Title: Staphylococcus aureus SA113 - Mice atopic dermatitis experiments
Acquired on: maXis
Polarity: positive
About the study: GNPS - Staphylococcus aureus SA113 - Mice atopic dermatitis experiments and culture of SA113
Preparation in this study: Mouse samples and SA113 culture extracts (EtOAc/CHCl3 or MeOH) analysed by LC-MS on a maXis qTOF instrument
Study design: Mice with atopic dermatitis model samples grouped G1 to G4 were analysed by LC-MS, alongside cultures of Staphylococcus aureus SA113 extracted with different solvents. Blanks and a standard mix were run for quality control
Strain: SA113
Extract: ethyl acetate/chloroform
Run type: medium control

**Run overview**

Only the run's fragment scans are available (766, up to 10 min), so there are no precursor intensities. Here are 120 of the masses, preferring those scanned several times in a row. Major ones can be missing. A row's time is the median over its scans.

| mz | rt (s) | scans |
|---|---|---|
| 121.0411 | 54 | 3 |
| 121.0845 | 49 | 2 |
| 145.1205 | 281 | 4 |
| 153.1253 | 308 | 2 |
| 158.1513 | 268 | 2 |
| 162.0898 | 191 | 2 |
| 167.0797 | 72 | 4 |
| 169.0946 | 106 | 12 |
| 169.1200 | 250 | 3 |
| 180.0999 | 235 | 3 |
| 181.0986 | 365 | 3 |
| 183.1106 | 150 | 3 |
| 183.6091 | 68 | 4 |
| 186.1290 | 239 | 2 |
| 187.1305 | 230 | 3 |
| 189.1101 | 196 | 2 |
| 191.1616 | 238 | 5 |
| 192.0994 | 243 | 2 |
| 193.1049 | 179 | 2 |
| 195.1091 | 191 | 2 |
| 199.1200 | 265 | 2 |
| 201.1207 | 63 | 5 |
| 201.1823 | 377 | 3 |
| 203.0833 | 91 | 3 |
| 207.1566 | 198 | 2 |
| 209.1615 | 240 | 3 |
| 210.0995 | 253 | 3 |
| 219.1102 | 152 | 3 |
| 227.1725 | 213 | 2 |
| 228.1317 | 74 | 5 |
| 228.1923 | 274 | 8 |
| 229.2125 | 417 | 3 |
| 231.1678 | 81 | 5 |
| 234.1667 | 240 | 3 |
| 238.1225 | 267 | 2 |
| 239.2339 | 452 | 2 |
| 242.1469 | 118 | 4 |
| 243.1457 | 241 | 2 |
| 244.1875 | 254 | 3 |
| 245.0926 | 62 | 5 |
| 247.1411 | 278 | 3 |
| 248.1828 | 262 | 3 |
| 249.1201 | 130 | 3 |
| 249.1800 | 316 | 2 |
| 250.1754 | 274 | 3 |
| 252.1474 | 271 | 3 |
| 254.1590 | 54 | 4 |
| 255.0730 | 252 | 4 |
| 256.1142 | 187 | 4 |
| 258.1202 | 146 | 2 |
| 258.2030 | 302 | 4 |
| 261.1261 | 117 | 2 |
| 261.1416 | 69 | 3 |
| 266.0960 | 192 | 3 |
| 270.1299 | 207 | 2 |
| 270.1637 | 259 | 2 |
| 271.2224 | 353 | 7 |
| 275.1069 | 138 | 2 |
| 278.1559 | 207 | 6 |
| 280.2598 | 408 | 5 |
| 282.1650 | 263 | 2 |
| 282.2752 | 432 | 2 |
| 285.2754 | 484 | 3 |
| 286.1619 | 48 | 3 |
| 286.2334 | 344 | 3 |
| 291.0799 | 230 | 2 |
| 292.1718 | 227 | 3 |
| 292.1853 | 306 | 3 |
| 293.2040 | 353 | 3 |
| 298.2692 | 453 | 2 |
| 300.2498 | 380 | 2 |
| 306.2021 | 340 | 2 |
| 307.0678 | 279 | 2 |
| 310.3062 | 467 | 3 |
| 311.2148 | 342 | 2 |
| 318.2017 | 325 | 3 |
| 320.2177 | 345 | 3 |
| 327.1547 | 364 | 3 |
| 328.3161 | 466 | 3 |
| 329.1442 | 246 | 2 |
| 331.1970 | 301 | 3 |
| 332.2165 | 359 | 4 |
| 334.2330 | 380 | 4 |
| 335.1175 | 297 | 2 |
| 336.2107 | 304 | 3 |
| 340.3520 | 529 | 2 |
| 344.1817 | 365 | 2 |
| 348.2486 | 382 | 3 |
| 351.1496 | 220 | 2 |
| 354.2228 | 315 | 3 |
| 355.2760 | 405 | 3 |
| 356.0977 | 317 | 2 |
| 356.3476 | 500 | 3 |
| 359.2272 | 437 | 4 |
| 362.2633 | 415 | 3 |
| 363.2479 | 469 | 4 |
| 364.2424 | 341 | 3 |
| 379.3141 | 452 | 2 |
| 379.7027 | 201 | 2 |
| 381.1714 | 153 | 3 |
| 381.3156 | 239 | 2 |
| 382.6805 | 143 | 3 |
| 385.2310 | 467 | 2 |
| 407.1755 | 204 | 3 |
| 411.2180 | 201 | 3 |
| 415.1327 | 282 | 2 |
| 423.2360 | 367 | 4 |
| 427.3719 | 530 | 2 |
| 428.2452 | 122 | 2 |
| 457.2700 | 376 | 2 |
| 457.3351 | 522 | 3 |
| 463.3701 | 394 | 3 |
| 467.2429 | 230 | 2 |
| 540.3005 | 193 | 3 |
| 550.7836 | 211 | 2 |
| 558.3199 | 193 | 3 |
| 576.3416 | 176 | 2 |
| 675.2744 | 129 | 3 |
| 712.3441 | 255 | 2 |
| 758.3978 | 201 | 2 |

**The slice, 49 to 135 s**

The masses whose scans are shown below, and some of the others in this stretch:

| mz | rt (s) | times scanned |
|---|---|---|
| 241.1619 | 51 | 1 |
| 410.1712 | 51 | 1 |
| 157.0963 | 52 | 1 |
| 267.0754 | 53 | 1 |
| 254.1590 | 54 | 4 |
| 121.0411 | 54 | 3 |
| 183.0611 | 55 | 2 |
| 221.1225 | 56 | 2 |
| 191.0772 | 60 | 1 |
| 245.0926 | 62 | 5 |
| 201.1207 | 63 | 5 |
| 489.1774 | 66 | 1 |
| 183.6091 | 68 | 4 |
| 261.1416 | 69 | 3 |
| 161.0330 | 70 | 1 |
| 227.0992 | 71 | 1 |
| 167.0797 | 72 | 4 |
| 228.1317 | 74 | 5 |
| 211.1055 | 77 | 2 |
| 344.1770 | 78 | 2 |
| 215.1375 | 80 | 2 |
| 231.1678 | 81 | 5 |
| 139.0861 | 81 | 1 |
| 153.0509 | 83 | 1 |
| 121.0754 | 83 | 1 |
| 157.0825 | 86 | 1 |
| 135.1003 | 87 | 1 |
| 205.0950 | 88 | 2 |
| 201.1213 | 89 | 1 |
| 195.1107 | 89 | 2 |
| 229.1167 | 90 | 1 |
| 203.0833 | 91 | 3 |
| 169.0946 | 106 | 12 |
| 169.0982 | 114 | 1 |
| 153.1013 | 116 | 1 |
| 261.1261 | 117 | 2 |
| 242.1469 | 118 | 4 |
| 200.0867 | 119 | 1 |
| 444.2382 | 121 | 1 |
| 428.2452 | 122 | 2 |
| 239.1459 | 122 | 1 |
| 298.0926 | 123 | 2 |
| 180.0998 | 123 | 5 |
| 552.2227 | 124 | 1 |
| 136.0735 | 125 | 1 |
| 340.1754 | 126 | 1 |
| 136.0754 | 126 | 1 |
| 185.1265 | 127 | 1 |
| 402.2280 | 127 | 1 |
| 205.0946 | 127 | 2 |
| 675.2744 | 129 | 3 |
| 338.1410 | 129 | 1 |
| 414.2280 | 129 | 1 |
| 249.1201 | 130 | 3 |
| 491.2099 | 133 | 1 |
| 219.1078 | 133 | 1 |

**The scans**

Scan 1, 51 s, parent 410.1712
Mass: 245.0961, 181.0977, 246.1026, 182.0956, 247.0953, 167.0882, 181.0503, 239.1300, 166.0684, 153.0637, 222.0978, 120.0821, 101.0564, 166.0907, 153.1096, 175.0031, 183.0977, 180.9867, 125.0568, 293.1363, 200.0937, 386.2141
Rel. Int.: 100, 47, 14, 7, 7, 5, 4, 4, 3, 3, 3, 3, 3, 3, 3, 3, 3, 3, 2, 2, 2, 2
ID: Likely formula C19H27N3O5S ([M+H]+, ion C19H28N3O5S+). Class: Polypeptides.
Annotated peaks:
  167.0882: C10H15S+
  181.0977: C9H13N2O2+
  246.1026: C16H12N3+
Structure candidates for C19H27N3O5S [M+H]+, most likely first:
  CS(=O)CCC(NC(=O)C1CCCN1)C(=O)NC(Cc1ccccc1)C(=O)O (in silico) 15%
  CS(=O)CCC(N)C(=O)N1CCCC1C(=O)NC(Cc1ccccc1)C(=O)O (in silico) 5%
  something else 80%

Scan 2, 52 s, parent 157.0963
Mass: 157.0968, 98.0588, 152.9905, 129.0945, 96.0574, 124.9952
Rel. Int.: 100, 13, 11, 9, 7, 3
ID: Likely formula C7H12N2O2 ([M+H]+, ion C7H13N2O2+).

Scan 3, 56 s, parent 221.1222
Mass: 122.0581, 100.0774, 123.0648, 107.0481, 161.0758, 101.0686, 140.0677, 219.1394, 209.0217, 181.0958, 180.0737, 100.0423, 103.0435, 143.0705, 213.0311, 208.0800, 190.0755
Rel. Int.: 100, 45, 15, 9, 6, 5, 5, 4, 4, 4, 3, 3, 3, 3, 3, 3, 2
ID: The ion is C10H18N2NaO2+.
Annotated peaks:
  100.0774: C5H10NO+ loss of C5H8NNaO
  122.0581: C5H9NNaO+ loss of C5H9NO
  140.0677: C5H11NNaO2+ loss of C5H7N

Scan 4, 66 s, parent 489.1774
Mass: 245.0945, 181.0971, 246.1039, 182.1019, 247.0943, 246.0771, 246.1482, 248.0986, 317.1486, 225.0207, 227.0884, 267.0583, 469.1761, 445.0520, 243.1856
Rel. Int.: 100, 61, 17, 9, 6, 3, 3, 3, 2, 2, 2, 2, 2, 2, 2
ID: Tentative composition C20H33N4O6S2+. Another ion of the same compound would help confirm this.
Annotated peaks:
  181.0971: C9H13N2O2+
  246.1039: C16H12N3+

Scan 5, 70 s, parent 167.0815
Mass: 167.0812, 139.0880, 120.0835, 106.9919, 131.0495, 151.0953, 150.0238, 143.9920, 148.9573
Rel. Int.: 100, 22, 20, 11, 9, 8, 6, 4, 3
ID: Tentative composition C8H11N2O2+. This scan alone may not settle the call.

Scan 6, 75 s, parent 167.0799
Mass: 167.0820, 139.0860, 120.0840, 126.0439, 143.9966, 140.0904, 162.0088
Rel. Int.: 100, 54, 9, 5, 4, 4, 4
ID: The ion is C8H11N2O2+.
Annotated peaks:
  139.0860: C7H11N2O+ loss of CO
  167.0820: precursor

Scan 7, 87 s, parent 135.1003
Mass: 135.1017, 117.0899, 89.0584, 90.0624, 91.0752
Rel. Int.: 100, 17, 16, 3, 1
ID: Likely 2-(2-Ethoxyethoxy)ethanol, CCOCCOCCO (C6H14O3, [M+H]+). Class: Organooxygen compounds.
Annotated peaks:
  89.0584: C4H9O2+ loss of C2H6O
  91.0752: C4H11O2+ loss of C2H4O
  117.0899: C6H13O2+ loss of H2O
  135.1017: precursor
Structure candidates for C6H14O3 [M+H]+, most likely first:
  2-(2-Ethoxyethoxy)ethanol, CCOCCOCCO 79%
  something else 21%

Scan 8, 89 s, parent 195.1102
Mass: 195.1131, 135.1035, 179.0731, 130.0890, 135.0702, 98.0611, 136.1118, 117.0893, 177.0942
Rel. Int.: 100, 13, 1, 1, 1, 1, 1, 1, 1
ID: Candidate ion formulas, none certain: C10H15N2O2+, score 0.21. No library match.

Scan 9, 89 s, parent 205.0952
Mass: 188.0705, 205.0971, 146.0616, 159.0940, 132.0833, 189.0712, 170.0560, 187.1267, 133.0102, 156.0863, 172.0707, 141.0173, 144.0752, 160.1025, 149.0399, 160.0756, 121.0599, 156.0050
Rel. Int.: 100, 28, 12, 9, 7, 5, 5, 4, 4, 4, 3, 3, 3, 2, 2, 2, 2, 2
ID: Tryptophan, C11H12N2O2, [M+H]+, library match (level 2). SMILES NC(Cc1c[nH]c2ccccc12)C(=O)O Stereochemistry is not determined. Class: Indoles and derivatives.
Annotated peaks:
  146.0616: C9H8NO+ loss of C2H5NO
  188.0705: C11H10NO2+ loss of NH3
  205.0971: precursor

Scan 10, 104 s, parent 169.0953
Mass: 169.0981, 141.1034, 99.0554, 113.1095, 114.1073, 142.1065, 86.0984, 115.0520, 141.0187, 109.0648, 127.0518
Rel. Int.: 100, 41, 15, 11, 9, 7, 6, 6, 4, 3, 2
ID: The ion is C8H13N2O2+.
Annotated peaks:
  99.0554: C4H7N2O+ loss of C4H6O
  109.0648: C7H9O+ loss of CH4N2O
  115.0520: C4H7N2O2+ loss of C4H6
  127.0518: C5H7N2O2+ loss of C3H6
  141.1034: C7H13N2O+ loss of CO
  169.0981: precursor

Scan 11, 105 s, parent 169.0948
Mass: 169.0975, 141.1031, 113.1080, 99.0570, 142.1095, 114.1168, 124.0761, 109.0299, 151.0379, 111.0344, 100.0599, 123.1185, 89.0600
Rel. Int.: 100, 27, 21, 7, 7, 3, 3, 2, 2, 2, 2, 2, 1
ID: The ion is C8H13N2O2+.
Annotated peaks:
  99.0570: C4H7N2O+ loss of C4H6O
  109.0299: C6H5O2+ loss of C2H8N2
  113.1080: C6H13N2+ loss of C2O2
  124.0761: C7H10NO+ loss of CH3NO
  141.1031: C7H13N2O+ loss of CO
  169.0975: precursor

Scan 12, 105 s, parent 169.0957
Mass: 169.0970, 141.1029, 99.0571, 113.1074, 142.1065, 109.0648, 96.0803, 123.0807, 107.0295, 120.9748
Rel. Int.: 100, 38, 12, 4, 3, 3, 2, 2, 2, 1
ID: The ion is C8H13N2O2+.
Annotated peaks:
  96.0803: C6H10N+ loss of C2H3NO2
  99.0571: C4H7N2O+ loss of C4H6O
  109.0648: C7H9O+ loss of CH4N2O
  113.1074: C6H13N2+ loss of C2O2
  141.1029: C7H13N2O+ loss of CO
  169.0970: precursor

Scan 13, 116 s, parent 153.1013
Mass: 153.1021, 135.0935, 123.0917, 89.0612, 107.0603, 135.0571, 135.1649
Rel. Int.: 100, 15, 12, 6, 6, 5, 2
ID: Likely formula C8H12N2O ([M+H]+, ion C8H13N2O+).
Annotated peaks:
  107.0603: C6H7N2+ loss of C2H6O
  123.0917: C7H11N2+ loss of CH2O
  135.0935: C8H11N2+ loss of H2O
  153.1021: precursor

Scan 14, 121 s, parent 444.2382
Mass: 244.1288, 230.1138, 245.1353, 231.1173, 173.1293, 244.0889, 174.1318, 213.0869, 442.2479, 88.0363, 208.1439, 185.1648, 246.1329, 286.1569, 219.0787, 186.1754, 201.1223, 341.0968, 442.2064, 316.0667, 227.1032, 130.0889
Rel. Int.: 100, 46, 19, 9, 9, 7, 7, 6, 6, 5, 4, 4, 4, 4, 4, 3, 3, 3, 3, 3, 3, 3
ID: Likely formula C19H33N5O7 ([M+H]+, ion C19H34N5O7+).
Annotated peaks:
  173.1293: C8H17N2O2+
  185.1648: C10H21N2O+
  208.1439: C11H18N3O+
  213.0869: C9H13N2O4+
  230.1138: C9H16N3O4+
  244.1288: C10H18N3O4+
Structure candidates for C19H33N5O7 [M+H]+, most likely first:
  CCC(C)C(NC(=O)C(N)CO)C(=O)N1CCCC1C(=O)NC(CCC(N)=O)C(=O)O (in silico) 9%
  CC(C)CC(NC(=O)C(N)CO)C(=O)N1CCCC1C(=O)NC(CCC(N)=O)C(=O)O (in silico) 6%
  something else 85%

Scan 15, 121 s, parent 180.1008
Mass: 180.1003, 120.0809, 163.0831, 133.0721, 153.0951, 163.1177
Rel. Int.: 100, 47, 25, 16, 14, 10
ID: Likely formula C10H13NO2 ([M+H]+, ion C10H14NO2+).

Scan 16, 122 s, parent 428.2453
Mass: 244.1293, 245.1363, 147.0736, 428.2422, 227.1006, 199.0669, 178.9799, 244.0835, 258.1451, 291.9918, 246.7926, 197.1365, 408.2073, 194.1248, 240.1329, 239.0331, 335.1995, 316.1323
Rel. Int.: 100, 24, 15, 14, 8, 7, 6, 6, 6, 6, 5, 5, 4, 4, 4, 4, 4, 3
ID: Likely formula C19H33N5O6 ([M+H]+, ion C19H34N5O6+). Class: Polypeptides.
Annotated peaks:
  194.1248: C5H16N5O3+
  227.1006: C5H15N4O6+
  244.0835: C10H14NO6+ loss of C9H20N4
  244.1293: C10H18N3O4+ loss of C9H16N2O2
  258.1451: C11H20N3O4+ loss of C8H14N2O2
Structure candidates for C19H33N5O6 [M+H]+, most likely first:
  CCC(C)C(NC(=O)C(C)N)C(=O)N1CCCC1C(=O)NC(CCC(N)=O)C(=O)O (in silico) 14%
  CC(C)CC(NC(=O)C(C)N)C(=O)N1CCCC1C(=O)NC(CCC(N)=O)C(=O)O (in silico) 9%
  something else 77%

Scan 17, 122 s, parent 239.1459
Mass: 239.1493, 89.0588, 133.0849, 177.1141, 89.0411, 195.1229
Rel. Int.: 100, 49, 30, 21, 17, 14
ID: Tentatively pentaethylene glycol, OCCOCCOCCOCCOCCO (C10H22O6, [M+H]+).
Annotated peaks:
  89.0588: C4H9O2+ loss of C6H14O4
  133.0849: C6H13O3+ loss of C4H10O3
  177.1141: C8H17O4+ loss of C2H6O2
  195.1229: C8H19O5+ loss of C2H4O
  239.1493: precursor

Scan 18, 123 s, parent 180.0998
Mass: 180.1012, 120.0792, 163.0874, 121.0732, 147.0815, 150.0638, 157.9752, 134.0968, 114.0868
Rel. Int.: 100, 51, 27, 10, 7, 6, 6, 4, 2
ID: The ion is C10H14NO2+. This scan alone may not settle the call.

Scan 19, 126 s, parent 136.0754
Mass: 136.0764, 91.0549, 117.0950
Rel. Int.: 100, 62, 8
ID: The ion is C8H10NO+. This scan alone may not settle the call.
Annotated peaks:
  91.0549: C7H7+ loss of CH3NO
  136.0764: precursor

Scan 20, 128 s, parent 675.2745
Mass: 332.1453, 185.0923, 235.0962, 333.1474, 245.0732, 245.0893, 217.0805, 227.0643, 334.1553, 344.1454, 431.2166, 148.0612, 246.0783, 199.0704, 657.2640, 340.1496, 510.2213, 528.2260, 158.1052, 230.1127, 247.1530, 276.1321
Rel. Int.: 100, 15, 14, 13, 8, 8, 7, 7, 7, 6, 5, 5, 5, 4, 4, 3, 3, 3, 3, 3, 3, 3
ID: Likely formula C27H42N6O14 ([M+H]+, ion C27H43N6O14+). Class: Polypeptides.
Annotated peaks:
  185.0923: C8H13N2O3+

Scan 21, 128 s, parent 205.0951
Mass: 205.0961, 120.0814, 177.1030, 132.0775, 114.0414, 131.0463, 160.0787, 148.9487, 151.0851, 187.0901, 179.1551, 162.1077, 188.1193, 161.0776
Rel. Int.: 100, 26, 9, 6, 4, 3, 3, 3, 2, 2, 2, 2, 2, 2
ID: Mass differences fit CO to 177.1030. Candidate ion formulas, none certain: C11H13N2O2+, score 0.69. Top candidate: [M+H]+ of C11H12N2O2. Assuming C11H13N2O2+: assigned product ions: 177.1030 C10H13N2O+, 120.0814 C8H10N+. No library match.

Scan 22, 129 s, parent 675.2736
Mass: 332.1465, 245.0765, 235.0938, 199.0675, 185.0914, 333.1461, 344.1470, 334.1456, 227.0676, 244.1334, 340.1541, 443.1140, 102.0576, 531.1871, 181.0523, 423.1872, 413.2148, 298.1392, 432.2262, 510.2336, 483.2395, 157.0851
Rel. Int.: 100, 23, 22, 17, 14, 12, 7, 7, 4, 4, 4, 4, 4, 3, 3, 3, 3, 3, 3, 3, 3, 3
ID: Likely formula C27H42N6O14 ([M+H]+, ion C27H43N6O14+). Class: Polypeptides.
Annotated peaks:
  185.0914: C8H13N2O3+

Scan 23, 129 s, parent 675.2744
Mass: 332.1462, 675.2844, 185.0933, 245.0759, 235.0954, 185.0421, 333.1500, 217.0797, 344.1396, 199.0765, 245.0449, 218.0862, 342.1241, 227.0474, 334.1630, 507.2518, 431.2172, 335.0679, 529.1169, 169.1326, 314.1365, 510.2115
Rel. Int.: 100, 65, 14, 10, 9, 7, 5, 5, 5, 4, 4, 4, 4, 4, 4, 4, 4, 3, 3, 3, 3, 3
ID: Likely formula C27H42N6O14 ([M+H]+, ion C27H43N6O14+). Class: Polypeptides.
Annotated peaks:
  185.0933: C8H13N2O3+
  199.0765: C13H11O2+
  675.2844: precursor

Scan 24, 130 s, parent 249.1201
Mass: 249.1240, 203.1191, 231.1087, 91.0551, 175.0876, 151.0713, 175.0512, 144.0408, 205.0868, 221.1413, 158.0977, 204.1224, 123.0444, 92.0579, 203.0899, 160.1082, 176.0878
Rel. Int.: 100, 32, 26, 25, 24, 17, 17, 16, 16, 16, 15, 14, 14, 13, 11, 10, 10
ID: Likely formula C13H16N2O3 ([M+H]+, ion C13H17N2O3+). This scan alone may not settle the call.
Annotated peaks:
  91.0551: C7H7+ loss of C6H10N2O3
  123.0444: C7H7O2+ loss of C6H10N2O
  158.0977: C11H12N+ loss of C2H5NO3
  175.0512: C9H7N2O2+ loss of C4H10O
  175.0876: C10H11N2O+ loss of C3H6O2
  203.1191: C12H15N2O+ loss of CH2O2
  205.0868: C12H13O3+ loss of CH4N2
  249.1240: precursor
Structure candidates for C13H16N2O3 [M+H]+, most likely first:
  3-benzyl-6-(2-hydroxyethyl)piperazine-2,5-dione, O=C1NC(Cc2ccccc2)C(=O)NC1CCO 19%
  5-benzyl-3-(2-hydroxypropyl)imidazolidine-2,4-dione, CC(O)CN1C(=O)NC(Cc2ccccc2)C1=O 7%
  something else 74%

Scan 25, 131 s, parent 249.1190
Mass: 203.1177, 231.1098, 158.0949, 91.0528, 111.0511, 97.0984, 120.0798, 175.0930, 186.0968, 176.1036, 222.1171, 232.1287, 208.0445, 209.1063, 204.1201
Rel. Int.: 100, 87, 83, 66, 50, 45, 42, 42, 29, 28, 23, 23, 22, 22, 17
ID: Tentative composition C13H17N2O3+. This scan alone may not settle the call.

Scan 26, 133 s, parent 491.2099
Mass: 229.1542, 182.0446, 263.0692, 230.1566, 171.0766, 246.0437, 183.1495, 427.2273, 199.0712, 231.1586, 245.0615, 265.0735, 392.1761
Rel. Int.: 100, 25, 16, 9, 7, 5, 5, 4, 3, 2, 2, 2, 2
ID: Likely formula C20H34N4O8S ([M+H]+, ion C20H35N4O8S+). Class: Polypeptides.
Annotated peaks:
  171.0766: C7H11N2O3+
  182.0446: C8H8NO4+
  183.1495: C10H19N2O+
  229.1542: C11H21N2O3+
  246.0437: C9H12NO5S+

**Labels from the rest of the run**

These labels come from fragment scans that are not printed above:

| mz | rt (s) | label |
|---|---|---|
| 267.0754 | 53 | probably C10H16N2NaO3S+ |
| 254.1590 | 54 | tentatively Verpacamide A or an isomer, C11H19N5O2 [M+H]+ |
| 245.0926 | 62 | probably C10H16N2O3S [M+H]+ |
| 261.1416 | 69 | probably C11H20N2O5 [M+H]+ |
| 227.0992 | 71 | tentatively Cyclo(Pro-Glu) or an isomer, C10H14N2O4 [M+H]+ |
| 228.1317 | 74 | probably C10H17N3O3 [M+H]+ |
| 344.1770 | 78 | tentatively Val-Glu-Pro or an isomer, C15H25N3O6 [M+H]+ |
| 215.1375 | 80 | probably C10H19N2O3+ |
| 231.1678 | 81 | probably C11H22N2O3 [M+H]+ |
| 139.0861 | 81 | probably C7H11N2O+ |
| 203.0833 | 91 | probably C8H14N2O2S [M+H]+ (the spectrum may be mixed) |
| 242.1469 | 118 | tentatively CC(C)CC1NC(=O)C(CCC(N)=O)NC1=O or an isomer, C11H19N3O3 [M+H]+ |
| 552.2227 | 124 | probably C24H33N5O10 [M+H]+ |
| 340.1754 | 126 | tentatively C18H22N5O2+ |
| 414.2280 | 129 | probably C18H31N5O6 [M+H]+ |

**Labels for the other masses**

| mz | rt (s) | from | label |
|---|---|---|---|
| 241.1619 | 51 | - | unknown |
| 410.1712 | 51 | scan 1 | probably C19H27N3O5S [M+H]+ |
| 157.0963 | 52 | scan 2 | probably C7H12N2O2 [M+H]+ |
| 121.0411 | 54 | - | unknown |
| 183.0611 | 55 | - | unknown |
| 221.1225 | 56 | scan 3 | C10H18N2NaO2+ |
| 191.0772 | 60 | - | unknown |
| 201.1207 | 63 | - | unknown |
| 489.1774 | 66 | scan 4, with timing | probably [2M+H]+ of the molecule that gives 245.0926 (C10H16N2O3S) |
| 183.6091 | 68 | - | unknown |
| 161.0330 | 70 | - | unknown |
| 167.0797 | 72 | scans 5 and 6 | tentatively C8H11N2O2+ |
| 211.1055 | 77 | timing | probably [M+H-NH3]+ of the molecule that gives 228.1317 (C10H17N3O3) |
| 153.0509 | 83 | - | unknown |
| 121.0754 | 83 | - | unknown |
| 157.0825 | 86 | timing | probably [M+Na]+ of the molecule that gives 135.1003 (likely 2-(2-Ethoxyethoxy)ethanol), usually a lab contaminant |
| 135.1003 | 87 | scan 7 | likely 2-(2-Ethoxyethoxy)ethanol, C6H14O3 [M+H]+, usually a lab contaminant |
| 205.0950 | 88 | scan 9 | putatively Tryptophan, C11H12N2O2 [M+H]+ |
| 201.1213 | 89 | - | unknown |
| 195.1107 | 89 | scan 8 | unknown |
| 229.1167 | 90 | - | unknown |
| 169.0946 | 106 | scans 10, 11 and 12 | C8H13N2O2+ |
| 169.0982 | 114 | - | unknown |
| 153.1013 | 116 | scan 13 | probably C8H12N2O [M+H]+ |
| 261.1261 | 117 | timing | probably [M+Na]+ of the molecule that gives 239.1459 (tentatively pentaethylene glycol), usually a lab contaminant |
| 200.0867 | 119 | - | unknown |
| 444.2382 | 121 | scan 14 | probably C19H33N5O7 [M+H]+ |
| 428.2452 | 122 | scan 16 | probably C19H33N5O6 [M+H]+ |
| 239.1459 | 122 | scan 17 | tentatively pentaethylene glycol, C10H22O6 [M+H]+, usually a lab contaminant |
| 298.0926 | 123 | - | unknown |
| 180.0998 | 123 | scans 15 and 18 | probably C10H13NO2 [M+H]+ |
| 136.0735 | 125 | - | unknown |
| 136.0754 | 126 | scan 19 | probably C8H10NO+ |
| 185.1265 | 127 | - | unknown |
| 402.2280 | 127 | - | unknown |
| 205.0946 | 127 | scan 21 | unknown |
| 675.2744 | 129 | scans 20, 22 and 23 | probably C27H42N6O14 [M+H]+ |
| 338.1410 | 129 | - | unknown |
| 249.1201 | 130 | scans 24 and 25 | probably C13H16N2O3 [M+H]+ |
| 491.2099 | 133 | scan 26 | probably C20H34N4O8S [M+H]+ |
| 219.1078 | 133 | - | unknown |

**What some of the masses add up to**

- At 62 s, 2 masses probably come from one molecule, C10H16N2O3S: 245.0926 [M+H]+ and 489.1774 [2M+H]+.
- At 74 s, 2 masses probably come from one molecule, C10H17N3O3: 228.1317 [M+H]+ and 211.1055 [M+H-NH3]+.
- At 87 s, 2 masses probably come from one molecule, likely 2-(2-Ethoxyethoxy)ethanol (C6H14O3), usually a lab contaminant: 135.1003 [M+H]+ and 157.0825 [M+Na]+.
- At 122 s, 2 masses probably come from one molecule, tentatively pentaethylene glycol (C10H22O6), usually a lab contaminant: 239.1459 [M+H]+ and 261.1261 [M+Na]+.